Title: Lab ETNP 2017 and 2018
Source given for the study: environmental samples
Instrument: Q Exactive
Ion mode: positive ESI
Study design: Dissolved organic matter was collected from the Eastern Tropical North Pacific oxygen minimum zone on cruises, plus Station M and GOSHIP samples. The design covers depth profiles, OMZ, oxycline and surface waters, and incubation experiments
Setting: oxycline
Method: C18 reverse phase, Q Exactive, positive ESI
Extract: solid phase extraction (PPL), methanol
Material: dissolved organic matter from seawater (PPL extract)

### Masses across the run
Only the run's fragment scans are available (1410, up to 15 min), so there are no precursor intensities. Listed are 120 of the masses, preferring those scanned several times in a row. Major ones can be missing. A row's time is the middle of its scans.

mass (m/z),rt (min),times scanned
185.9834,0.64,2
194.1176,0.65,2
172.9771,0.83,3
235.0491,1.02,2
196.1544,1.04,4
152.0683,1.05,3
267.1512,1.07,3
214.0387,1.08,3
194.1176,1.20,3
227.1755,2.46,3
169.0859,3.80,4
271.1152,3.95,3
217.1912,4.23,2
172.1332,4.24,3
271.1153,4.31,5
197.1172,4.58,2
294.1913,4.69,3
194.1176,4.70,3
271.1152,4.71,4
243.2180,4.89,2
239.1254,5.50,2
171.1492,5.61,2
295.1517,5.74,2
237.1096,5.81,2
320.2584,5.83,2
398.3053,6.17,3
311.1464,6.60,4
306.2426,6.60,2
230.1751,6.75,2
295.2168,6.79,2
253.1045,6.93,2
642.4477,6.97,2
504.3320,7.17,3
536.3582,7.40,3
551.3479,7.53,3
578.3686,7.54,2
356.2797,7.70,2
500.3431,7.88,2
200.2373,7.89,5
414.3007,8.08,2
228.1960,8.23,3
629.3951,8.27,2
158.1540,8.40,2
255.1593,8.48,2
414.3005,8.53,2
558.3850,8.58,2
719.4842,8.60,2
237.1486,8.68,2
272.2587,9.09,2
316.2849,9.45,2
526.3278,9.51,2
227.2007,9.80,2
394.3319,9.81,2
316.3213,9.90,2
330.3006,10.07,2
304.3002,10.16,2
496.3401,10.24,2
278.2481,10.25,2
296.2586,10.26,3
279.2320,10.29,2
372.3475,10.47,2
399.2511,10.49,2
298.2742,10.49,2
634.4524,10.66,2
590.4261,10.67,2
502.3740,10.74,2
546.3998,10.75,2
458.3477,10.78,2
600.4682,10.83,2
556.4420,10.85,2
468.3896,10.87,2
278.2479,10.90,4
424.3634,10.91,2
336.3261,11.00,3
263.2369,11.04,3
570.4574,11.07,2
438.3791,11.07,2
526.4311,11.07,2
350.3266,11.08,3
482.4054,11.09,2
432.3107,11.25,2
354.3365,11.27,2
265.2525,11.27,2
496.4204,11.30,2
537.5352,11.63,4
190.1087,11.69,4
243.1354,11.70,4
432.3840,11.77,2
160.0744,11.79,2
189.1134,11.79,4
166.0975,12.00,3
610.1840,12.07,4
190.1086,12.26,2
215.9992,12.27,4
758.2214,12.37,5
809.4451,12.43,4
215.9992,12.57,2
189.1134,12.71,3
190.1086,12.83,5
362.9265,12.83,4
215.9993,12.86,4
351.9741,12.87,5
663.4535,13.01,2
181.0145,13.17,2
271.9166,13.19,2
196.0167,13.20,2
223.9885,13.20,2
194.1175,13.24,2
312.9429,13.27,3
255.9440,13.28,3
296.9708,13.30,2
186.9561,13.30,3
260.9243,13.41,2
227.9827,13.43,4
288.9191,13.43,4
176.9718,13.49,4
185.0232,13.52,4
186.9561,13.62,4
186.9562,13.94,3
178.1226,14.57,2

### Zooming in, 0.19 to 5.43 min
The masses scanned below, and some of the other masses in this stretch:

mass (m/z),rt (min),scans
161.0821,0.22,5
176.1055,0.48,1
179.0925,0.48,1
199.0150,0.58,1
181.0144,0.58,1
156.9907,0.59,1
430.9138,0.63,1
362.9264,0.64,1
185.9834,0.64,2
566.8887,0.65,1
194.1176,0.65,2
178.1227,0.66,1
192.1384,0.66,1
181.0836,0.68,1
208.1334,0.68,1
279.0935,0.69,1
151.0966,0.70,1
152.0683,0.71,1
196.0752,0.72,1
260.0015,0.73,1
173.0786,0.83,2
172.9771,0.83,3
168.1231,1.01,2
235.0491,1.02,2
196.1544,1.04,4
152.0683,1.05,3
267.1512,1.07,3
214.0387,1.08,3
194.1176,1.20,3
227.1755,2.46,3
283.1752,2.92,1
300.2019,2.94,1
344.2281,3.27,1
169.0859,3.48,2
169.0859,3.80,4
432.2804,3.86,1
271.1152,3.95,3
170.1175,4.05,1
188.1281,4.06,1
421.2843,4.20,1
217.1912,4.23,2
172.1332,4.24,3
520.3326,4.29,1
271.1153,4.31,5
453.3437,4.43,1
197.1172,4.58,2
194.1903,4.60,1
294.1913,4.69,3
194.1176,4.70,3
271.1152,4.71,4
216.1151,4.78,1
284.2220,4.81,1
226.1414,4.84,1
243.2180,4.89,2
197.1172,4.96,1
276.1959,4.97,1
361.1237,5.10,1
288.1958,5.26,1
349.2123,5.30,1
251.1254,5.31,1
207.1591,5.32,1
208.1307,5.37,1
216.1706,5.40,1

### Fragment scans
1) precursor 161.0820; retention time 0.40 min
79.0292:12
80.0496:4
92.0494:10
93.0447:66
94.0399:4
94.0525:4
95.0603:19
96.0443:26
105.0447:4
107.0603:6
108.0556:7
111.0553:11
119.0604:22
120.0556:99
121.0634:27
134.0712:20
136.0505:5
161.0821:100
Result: Ion formula C8H9N4+; adduct and structure open.
Peak formulas, by exact mass: 79.0292 = C4H3N2+ (C4H6N2 lost); 92.0494 = C6H6N+ (C2H3N3 lost); 93.0447 = C5H5N2+ (C3H4N2 lost); 95.0603 = C5H7N2+ (C3H2N2 lost); 107.0603 = C6H7N2+ (C2H2N2 lost); 108.0556 = C5H6N3+ (C3H3N lost); 119.0604 = C7H7N2+ (CH2N2 lost); 120.0556 = C6H6N3+ (C2H3N lost); 121.0634 = C6H7N3+•; 134.0712 = C7H8N3+ (HCN lost); 161.0821 = C8H9N4+ (precursor)

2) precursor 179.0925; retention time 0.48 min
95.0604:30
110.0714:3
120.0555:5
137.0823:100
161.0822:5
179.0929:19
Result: C8H11N4O+; most likely C8H10N4O as [M+H]+. No structure assigned.
Peak formulas, by exact mass: 95.0604 = C5H7N2+ (C3H4N2O lost); 120.0555 = C6H6N3+ (C2H5NO lost); 137.0823 = C6H9N4+ (C2H2O lost); 161.0822 = C8H9N4+ (H2O lost); 179.0929 = C8H11N4O+ (precursor)

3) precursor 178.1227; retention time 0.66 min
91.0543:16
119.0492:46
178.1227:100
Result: Ion formula C11H16NO+; adduct and structure open.
Peak formulas, by exact mass: 91.0543 = C7H7+ (C4H9NO lost); 119.0492 = C8H7O+ (C3H9N lost); 178.1227 = C11H16NO+ (precursor)

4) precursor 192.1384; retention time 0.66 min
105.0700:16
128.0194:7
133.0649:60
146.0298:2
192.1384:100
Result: Ion formula C12H18NO+; adduct and structure open.
Peak formulas, by exact mass: 105.0700 = C8H9+ (C4H9NO lost); 133.0649 = C9H9O+ (C3H9N lost); 192.1384 = C12H18NO+ (precursor)

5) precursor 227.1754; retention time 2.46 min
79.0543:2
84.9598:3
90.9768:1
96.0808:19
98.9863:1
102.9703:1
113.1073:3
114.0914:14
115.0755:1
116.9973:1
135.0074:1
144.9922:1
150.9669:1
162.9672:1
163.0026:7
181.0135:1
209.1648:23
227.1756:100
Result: Ion formula C12H23N2O2+; adduct and structure open.
Peak formulas, by exact mass: 79.0543 = C6H7+; 96.0808 = C6H10N+; 113.1073 = C6H13N2+; 114.0914 = C6H12NO+; 209.1648 = C12H21N2O+ (H2O lost); 227.1756 = C12H23N2O2+ (precursor)

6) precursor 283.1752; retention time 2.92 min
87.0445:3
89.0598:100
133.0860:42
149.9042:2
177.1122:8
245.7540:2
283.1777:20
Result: Ion formula C12H27O7+; adduct and structure open.
Peak formulas, by exact mass: 89.0598 = C4H9O2+; 133.0860 = C6H13O3+; 177.1122 = C8H17O4+; 283.1777 = C12H27O7+ (precursor)

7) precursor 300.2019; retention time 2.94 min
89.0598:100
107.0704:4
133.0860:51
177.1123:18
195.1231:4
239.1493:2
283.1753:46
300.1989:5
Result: [M+NH4]+ of C12H26O7: Hexaethylene glycol, OCCOCCOCCOCCOCCOCCO. Likely class: Organooxygen compounds.
Structure candidates for C12H26O7 [M+NH4]+, most likely first: Hexaethylene glycol, OCCOCCOCCOCCOCCOCCO, p=0.95; something else, p=0.05
Peak formulas, by exact mass: 89.0598 = C4H9O2+ (piece *CCOCCO); 133.0860 = C6H13O3+ (piece *CCOCCOCCO); 195.1231 = C8H19O5+ (piece *OCCOCCOCCOCCO); 283.1753 = C12H27O7+ (NH3 lost); 300.1989 = C12H30NO7+ (precursor)

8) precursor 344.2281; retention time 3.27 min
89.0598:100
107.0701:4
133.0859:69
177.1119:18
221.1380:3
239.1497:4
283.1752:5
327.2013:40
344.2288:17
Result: [M+NH4]+ of C14H30O8: heptaethylene glycol, OCCOCCOCCOCCOCCOCCOCCO.
Structure candidates for C14H30O8 [M+NH4]+, most likely first: heptaethylene glycol, OCCOCCOCCOCCOCCOCCOCCO, p=0.96; something else, p=0.04
Peak formulas, by exact mass: 89.0598 = C4H9O2+ (piece *CCOCCO); 133.0859 = C6H13O3+ (piece *CCOCCOCCO); 177.1119 = C8H17O4+ (piece *CCOCCOCCOCCO); 283.1752 = C12H27O7+ (piece *OCCOCCOCCOCCOCCOCCO); 327.2013 = C14H31O8+ (NH3 lost); 344.2288 = C14H34NO8+ (precursor)

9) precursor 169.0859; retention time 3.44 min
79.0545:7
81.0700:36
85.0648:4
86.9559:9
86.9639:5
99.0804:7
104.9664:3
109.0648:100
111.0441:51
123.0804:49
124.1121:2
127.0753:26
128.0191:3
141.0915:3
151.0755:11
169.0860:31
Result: C9H13O3+; most likely C9H12O3 as [M+H]+. No structure assigned.
Structure candidates for C9H12O3 [M+H]+, most likely first: 3-methyl-2-(3-oxobutyl)-2H-furan-5-one, CC(=O)CCC1OC(=O)C=C1C, p=0.27; 3,5-dimethyl-5-(2-oxopropyl)furan-2-one, CC(=O)CC1(C)C=C(C)C(=O)O1, p=0.14; CC(=O)CCC1=C(C)COC1=O (in silico), p=0.05; something else, p=0.54
Peak formulas, by exact mass: 79.0545 = C6H7+ (C3H6O3 lost); 81.0700 = C6H9+ (C3H4O3 lost); 99.0804 = C6H11O+ (C3H2O2 lost); 109.0648 = C7H9O+ (C2H4O2 lost); 111.0441 = C6H7O2+ (C3H6O lost); 123.0804 = C8H11O+ (CH2O2 lost); 127.0753 = C7H11O2+ (C2H2O lost); 151.0755 = C9H11O2+ (H2O lost); 169.0860 = C9H13O3+ (precursor)

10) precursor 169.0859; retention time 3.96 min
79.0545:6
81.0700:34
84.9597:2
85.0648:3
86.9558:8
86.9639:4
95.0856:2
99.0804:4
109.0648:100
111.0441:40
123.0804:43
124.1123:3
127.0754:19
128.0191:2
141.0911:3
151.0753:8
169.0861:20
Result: C9H13O3+; most likely C9H12O3 as [M+H]+. No structure assigned.
Structure candidates for C9H12O3 [M+H]+, most likely first: 3-methyl-2-(3-oxobutyl)-2H-furan-5-one, CC(=O)CCC1OC(=O)C=C1C, p=0.27; 3,5-dimethyl-5-(2-oxopropyl)furan-2-one, CC(=O)CC1(C)C=C(C)C(=O)O1, p=0.14; CC(=O)CCC1=C(C)COC1=O (in silico), p=0.05; something else, p=0.54
Peak formulas, by exact mass: 79.0545 = C6H7+ (C3H6O3 lost); 81.0700 = C6H9+ (C3H4O3 lost); 109.0648 = C7H9O+ (C2H4O2 lost); 111.0441 = C6H7O2+ (C3H6O lost); 123.0804 = C8H11O+ (CH2O2 lost); 127.0754 = C7H11O2+ (C2H2O lost); 151.0753 = C9H11O2+ (H2O lost); 169.0861 = C9H13O3+ (precursor)

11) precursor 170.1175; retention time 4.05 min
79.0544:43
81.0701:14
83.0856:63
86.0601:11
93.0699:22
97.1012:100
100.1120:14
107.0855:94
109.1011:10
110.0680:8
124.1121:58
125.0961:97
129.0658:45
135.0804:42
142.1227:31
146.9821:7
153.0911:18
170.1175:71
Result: Ion formula C9H16NO2+; adduct and structure open.
Peak formulas, by exact mass: 79.0544 = C6H7+ (C3H9NO2 lost); 81.0701 = C6H9+ (C3H7NO2 lost); 83.0856 = C6H11+ (C3H5NO2 lost); 86.0601 = C4H8NO+ (C5H8O lost); 93.0699 = C7H9+ (C2H7NO2 lost); 97.1012 = C7H13+ (C2H3NO2 lost); 100.1120 = C6H14N+ (C3H2O2 lost); 107.0855 = C8H11+ (CH5NO2 lost); 109.1011 = C8H13+ (CH3NO2 lost); 124.1121 = C8H14N+ (CH2O2 lost); 125.0961 = C8H13O+ (CH3NO lost); 135.0804 = C9H11O+ (H2O + NH3 lost); 142.1227 = C8H16NO+ (CO lost); 153.0911 = C9H13O2+ (NH3 lost); 170.1175 = C9H16NO2+ (precursor)

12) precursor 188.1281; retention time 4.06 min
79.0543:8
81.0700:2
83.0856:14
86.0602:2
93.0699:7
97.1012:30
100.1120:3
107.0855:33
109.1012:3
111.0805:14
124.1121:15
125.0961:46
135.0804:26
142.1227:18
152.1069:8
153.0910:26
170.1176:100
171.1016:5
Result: C9H18NO3+; most likely C9H17NO3 as [M+H]+. No structure assigned.
Structure candidates for C9H17NO3 [M+H]+, most likely first: 9-amino-9-oxononanoic acid, NC(=O)CCCCCCCC(=O)O, p=0.33; 8-amino-7-oxononanoic acid, CC(N)C(=O)CCCCCC(=O)O, p=0.07; 8-amino-2-methyl-8-oxooctanoic acid, CC(CCCCCC(N)=O)C(=O)O, p=0.05; something else, p=0.55
Peak formulas, by exact mass: 79.0543 = C6H7+; 83.0856 = C6H11+; 93.0699 = C7H9+; 97.1012 = C7H13+ (C2H5NO3 lost); 107.0855 = C8H11+; 111.0805 = C7H11O+ (C2H7NO2 lost); 124.1121 = C8H14N+ (CH2O2 + H2O lost); 125.0961 = C8H13O+ (CH5NO2 lost); 135.0804 = C9H11O+ (2 H2O + NH3 lost); 142.1227 = C8H16NO+ (CH2O2 lost); 152.1069 = C9H14NO+ (2 H2O lost); 153.0910 = C9H13O2+ (H2O + NH3 lost); 170.1176 = C9H16NO2+ (H2O lost); 171.1016 = C9H15O3+ (NH3 lost)

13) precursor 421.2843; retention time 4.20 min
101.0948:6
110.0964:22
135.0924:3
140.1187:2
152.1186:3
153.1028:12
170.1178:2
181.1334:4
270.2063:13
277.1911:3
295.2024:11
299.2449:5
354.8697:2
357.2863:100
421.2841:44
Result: Fragments with one fitting formula: 153.1028 C8H13N2O+, 110.0964 C7H12N+.

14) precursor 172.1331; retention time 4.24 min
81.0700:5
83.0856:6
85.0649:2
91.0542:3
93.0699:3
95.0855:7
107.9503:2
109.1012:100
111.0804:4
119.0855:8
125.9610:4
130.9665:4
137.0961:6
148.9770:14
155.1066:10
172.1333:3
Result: Ion formula C9H18NO2+; adduct and structure open.
Peak formulas, by exact mass: 81.0700 = C6H9+ (C3H9NO2 lost); 83.0856 = C6H11+ (C3H7NO2 lost); 95.0855 = C7H11+ (C2H7NO2 lost); 109.1012 = C8H13+ (CH5NO2 lost); 111.0804 = C7H11O+ (C2H7NO lost); 119.0855 = C9H11+ (2 H2O + NH3 lost); 137.0961 = C9H13O+ (H2O + NH3 lost); 155.1066 = C9H15O2+ (NH3 lost); 172.1333 = C9H18NO2+ (precursor)

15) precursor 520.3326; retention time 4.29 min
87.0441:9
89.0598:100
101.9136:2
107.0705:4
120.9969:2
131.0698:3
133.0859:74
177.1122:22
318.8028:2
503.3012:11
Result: Neutral formula C22H46O12 ([M+NH4]+); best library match undecaethylene glycol, SMILES OCCOCCOCCOCCOCCOCCOCCOCCOCCOCCOCCO.
Peak formulas, by exact mass: 87.0441 = C4H7O2+; 89.0598 = C4H9O2+ (piece *CCOCCO); 131.0698 = C6H11O3+; 133.0859 = C6H13O3+ (piece *CCOCCOCCO); 177.1122 = C8H17O4+ (piece *CCOCCOCCOCCO)

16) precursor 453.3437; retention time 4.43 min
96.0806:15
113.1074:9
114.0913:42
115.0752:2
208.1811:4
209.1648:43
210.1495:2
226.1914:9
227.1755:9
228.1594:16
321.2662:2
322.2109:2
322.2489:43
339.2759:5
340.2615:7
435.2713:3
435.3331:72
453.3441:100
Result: Ion formula C24H45N4O4+; adduct and structure open. Likely class: Lactams.
Peak formulas, by exact mass: 96.0806 = C6H10N+; 113.1074 = C6H13N2+; 114.0913 = C6H12NO+; 208.1811 = C12H22N3+; 209.1648 = C12H21N2O+; 226.1914 = C12H24N3O+; 227.1755 = C12H23N2O2+; 228.1594 = C12H22NO3+; 322.2489 = C18H32N3O2+; 339.2759 = C18H35N4O2+; 435.3331 = C24H43N4O3+ (H2O lost); 453.3441 = C24H45N4O4+ (precursor)

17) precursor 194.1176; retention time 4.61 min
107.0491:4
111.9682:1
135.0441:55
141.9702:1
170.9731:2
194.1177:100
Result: Ion formula C11H16NO2+; adduct and structure open.
Peak formulas, by exact mass: 107.0491 = C7H7O+ (C4H9NO lost); 135.0441 = C8H7O2+ (C3H9N lost); 194.1177 = C11H16NO2+ (precursor)

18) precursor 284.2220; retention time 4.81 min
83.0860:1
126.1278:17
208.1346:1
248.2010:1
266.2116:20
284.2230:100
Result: C16H30NO3+; most likely C16H29NO3 as [M+H]+. No structure assigned.
Peak formulas, by exact mass: 126.1278 = C8H16N+; 266.2116 = C16H28NO2+ (H2O lost); 284.2230 = C16H30NO3+ (precursor)

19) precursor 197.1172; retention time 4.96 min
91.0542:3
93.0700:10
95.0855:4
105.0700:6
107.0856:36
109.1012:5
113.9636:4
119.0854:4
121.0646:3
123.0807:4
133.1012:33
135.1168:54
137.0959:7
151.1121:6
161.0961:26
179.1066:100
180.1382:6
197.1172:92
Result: C11H16O3, seen as [M+H]+. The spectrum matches Loliolide, CC12CC(O)CC(C)(C)C1=CC(=O)O2 (MSI level 2). Stereochemistry is not determined.
Peak formulas, by exact mass: 91.0542 = C7H7+; 93.0700 = C7H9+; 95.0855 = C7H11+; 105.0700 = C8H9+ (C3H8O3 lost); 107.0856 = C8H11+ (C3H6O3 lost); 109.1012 = C8H13+ (C3H4O3 lost); 119.0854 = C9H11+ (C2H6O3 lost); 121.0646 = C8H9O+ (C3H8O2 lost); 123.0807 = C8H11O+ (C3H6O2 lost); 133.1012 = C10H13+ (CH2O2 + H2O lost); 135.1168 = C10H15+ (CH2O3 lost); 137.0959 = C9H13O+ (C2H4O2 lost); 151.1121 = C10H15O+ (CH2O2 lost); 161.0961 = C11H13O+ (2 H2O lost); 179.1066 = C11H15O2+ (H2O lost); 197.1172 = C11H17O3+ (precursor)

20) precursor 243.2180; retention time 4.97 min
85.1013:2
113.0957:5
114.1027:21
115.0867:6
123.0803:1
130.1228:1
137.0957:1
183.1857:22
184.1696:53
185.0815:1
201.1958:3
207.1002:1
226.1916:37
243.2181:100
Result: C12H27N4O+; most likely C12H26N4O as [M+H]+. No structure assigned.
Peak formulas, by exact mass: 113.0957 = C7H13O+; 114.1027 = C5H12N3+; 115.0867 = C5H11N2O+; 183.1857 = C11H23N2+ (CH4N2O lost); 184.1696 = C11H22NO+ (CH5N3 lost); 201.1958 = C11H25N2O+ (CH2N2 lost); 226.1916 = C12H24N3O+ (NH3 lost); 243.2181 = C12H27N4O+ (precursor)

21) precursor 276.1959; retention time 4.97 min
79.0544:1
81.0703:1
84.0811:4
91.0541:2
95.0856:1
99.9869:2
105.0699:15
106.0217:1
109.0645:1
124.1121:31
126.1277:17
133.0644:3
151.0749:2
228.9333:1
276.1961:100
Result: Ion formula C17H26NO2+; adduct and structure open.
Peak formulas, by exact mass: 84.0811 = C5H10N+; 91.0541 = C7H7+; 105.0699 = C8H9+; 124.1121 = C8H14N+; 126.1277 = C8H16N+; 133.0644 = C9H9O+; 151.0749 = C9H11O2+; 276.1961 = C17H26NO2+ (precursor)

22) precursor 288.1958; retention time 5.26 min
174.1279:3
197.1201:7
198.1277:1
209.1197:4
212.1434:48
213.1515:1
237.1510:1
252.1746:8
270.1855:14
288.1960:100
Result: Ion formula C18H26NO2+; adduct and structure open.
Peak formulas, by exact mass: 174.1279 = C12H16N+; 197.1201 = C14H15N+•; 212.1434 = C15H18N+ (C3H8O2 lost); 252.1746 = C18H22N+ (2 H2O lost); 270.1855 = C18H24NO+ (H2O lost); 288.1960 = C18H26NO2+ (precursor)

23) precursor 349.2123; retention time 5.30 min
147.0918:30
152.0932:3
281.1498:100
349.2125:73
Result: Ion formula C19H29N2O4+; adduct and structure open.
Peak formulas, by exact mass: 147.0918 = C9H11N2+; 281.1498 = C14H21N2O4+ (C5H8 lost); 349.2125 = C19H29N2O4+ (precursor)

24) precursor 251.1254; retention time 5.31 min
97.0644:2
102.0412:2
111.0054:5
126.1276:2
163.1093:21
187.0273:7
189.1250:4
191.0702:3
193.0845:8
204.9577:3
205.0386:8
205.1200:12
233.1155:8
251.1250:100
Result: C12H20NaO4+; most likely C12H20O4 as [M+Na]+. No structure assigned.
Peak formulas, by exact mass: 97.0644 = C6H9O+; 111.0054 = C3H4NaO3+; 163.1093 = C9H16NaO+ (C3H4O3 lost); 189.1250 = C11H18NaO+ (CH2O3 lost); 193.0845 = C9H14NaO3+ (C3H6O lost); 205.1200 = C11H18NaO2+ (CH2O2 lost); 233.1155 = C12H18NaO3+ (H2O lost); 251.1250 = C12H20NaO4+ (precursor)

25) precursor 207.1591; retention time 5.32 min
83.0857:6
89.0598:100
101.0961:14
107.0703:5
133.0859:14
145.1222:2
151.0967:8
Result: [M+H]+ of C10H22O4: Triethylene glycol monobutyl ether, CCCCOCCOCCOCCO.
Structure candidates for C10H22O4 [M+H]+, most likely first: Triethylene glycol monobutyl ether, CCCCOCCOCCOCCO, p=0.98; something else, p=0.02
Peak formulas, by exact mass: 83.0857 = C6H11+; 89.0598 = C4H9O2+ (piece *CCOCCO); 101.0961 = C6H13O+ (piece *CCOCCCC); 107.0703 = C4H11O3+ (piece *OCCOCCO); 133.0859 = C6H13O3+ (piece *CCOCCOCCO); 151.0967 = C6H15O4+ (piece *OCCOCCOCCO)

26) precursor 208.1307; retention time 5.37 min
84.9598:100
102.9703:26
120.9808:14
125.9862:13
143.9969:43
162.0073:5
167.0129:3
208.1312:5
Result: Ion formula C10H19NNaO2+; adduct and structure open. This ion alone may not settle the call. Much of the strong signal is not assigned to this ion.

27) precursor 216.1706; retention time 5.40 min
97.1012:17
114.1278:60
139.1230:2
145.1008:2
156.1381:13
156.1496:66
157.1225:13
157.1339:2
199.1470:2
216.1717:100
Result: Ion formula C10H22N3O2+; adduct and structure open. Likely class: Carboxylic acids and derivatives.
Peak formulas, by exact mass: 97.1012 = C7H13+; 114.1278 = C7H16N+; 156.1381 = C9H18NO+ (CH4N2O lost); 156.1496 = C8H18N3+ (C2H4O2 lost); 157.1225 = C9H17O2+ (CH5N3 lost); 216.1717 = C10H22N3O2+ (precursor)

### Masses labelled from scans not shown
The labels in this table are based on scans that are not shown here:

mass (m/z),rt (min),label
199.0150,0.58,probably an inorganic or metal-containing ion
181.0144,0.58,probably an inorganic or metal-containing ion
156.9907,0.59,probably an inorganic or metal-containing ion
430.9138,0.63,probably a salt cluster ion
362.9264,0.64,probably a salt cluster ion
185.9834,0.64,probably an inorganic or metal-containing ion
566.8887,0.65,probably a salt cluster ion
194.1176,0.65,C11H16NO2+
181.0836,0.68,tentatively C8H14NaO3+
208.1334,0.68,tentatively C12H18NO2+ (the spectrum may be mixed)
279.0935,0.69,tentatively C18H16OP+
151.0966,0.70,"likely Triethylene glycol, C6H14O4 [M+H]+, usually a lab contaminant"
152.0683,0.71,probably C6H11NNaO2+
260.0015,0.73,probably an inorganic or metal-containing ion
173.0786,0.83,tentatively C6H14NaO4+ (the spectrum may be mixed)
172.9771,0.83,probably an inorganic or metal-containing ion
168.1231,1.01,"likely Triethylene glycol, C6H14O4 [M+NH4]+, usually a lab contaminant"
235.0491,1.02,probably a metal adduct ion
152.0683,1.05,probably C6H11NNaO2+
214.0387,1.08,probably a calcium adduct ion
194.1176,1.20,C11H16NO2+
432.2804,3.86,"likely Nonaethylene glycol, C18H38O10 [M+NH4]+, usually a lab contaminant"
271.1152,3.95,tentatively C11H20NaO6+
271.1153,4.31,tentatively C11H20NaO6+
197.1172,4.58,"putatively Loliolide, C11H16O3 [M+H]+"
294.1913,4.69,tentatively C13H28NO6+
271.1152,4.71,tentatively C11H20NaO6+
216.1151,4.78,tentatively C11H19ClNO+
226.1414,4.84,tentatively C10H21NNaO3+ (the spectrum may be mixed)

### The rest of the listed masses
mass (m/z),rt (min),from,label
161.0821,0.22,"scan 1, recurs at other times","C8H9N4+ (perhaps background, or a peak's tail)"
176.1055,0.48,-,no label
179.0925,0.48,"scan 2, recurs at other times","probably C8H10N4O [M+H]+ (perhaps background, or a peak's tail)"
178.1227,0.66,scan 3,C11H16NO+
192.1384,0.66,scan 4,C12H18NO+
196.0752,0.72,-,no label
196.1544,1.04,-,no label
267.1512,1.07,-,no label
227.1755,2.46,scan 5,C12H23N2O2+
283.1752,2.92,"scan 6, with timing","probably [M+H]+ of the molecule that gives 300.2019 (Hexaethylene glycol), usually a lab contaminant"
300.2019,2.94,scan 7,"Hexaethylene glycol, C12H26O7 [M+NH4]+, usually a lab contaminant"
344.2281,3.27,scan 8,"heptaethylene glycol, C14H30O8 [M+NH4]+, usually a lab contaminant"
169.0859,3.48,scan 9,probably C9H12O3 [M+H]+
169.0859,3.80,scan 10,probably C9H12O3 [M+H]+
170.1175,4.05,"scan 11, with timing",probably [M+H-H2O]+ of the molecule that gives 188.1281 (C9H17NO3)
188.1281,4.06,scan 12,probably C9H17NO3 [M+H]+
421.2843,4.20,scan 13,no label
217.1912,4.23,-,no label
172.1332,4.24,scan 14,C9H18NO2+
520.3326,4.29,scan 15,"putatively undecaethylene glycol, C22H46O12 [M+NH4]+, usually a lab contaminant"
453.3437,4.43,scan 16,C24H45N4O4+
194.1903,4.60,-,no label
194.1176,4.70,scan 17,C11H16NO2+
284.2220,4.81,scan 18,probably C16H29NO3 [M+H]+
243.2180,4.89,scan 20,probably C12H26N4O [M+H]+
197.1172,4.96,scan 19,"putatively Loliolide, C11H16O3 [M+H]+"
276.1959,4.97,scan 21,C17H26NO2+
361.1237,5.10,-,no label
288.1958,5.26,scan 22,C18H26NO2+
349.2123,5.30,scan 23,C19H29N2O4+
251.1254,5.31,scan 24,probably C12H20O4 [M+Na]+
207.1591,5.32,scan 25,"Triethylene glycol monobutyl ether, C10H22O4 [M+H]+, usually a lab contaminant"
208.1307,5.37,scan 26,probably C10H19NNaO2+ (the spectrum may be mixed)
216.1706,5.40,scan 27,C10H22N3O2+

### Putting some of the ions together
- At 2.94 min, 2 masses probably come from one molecule, Hexaethylene glycol (C12H26O7), usually a lab contaminant: 300.2019 [M+NH4]+ and 283.1752 [M+H]+.
- At 4.06 min, 2 masses probably come from one molecule, C9H17NO3: 188.1281 [M+H]+ and 170.1175 [M+H-H2O]+.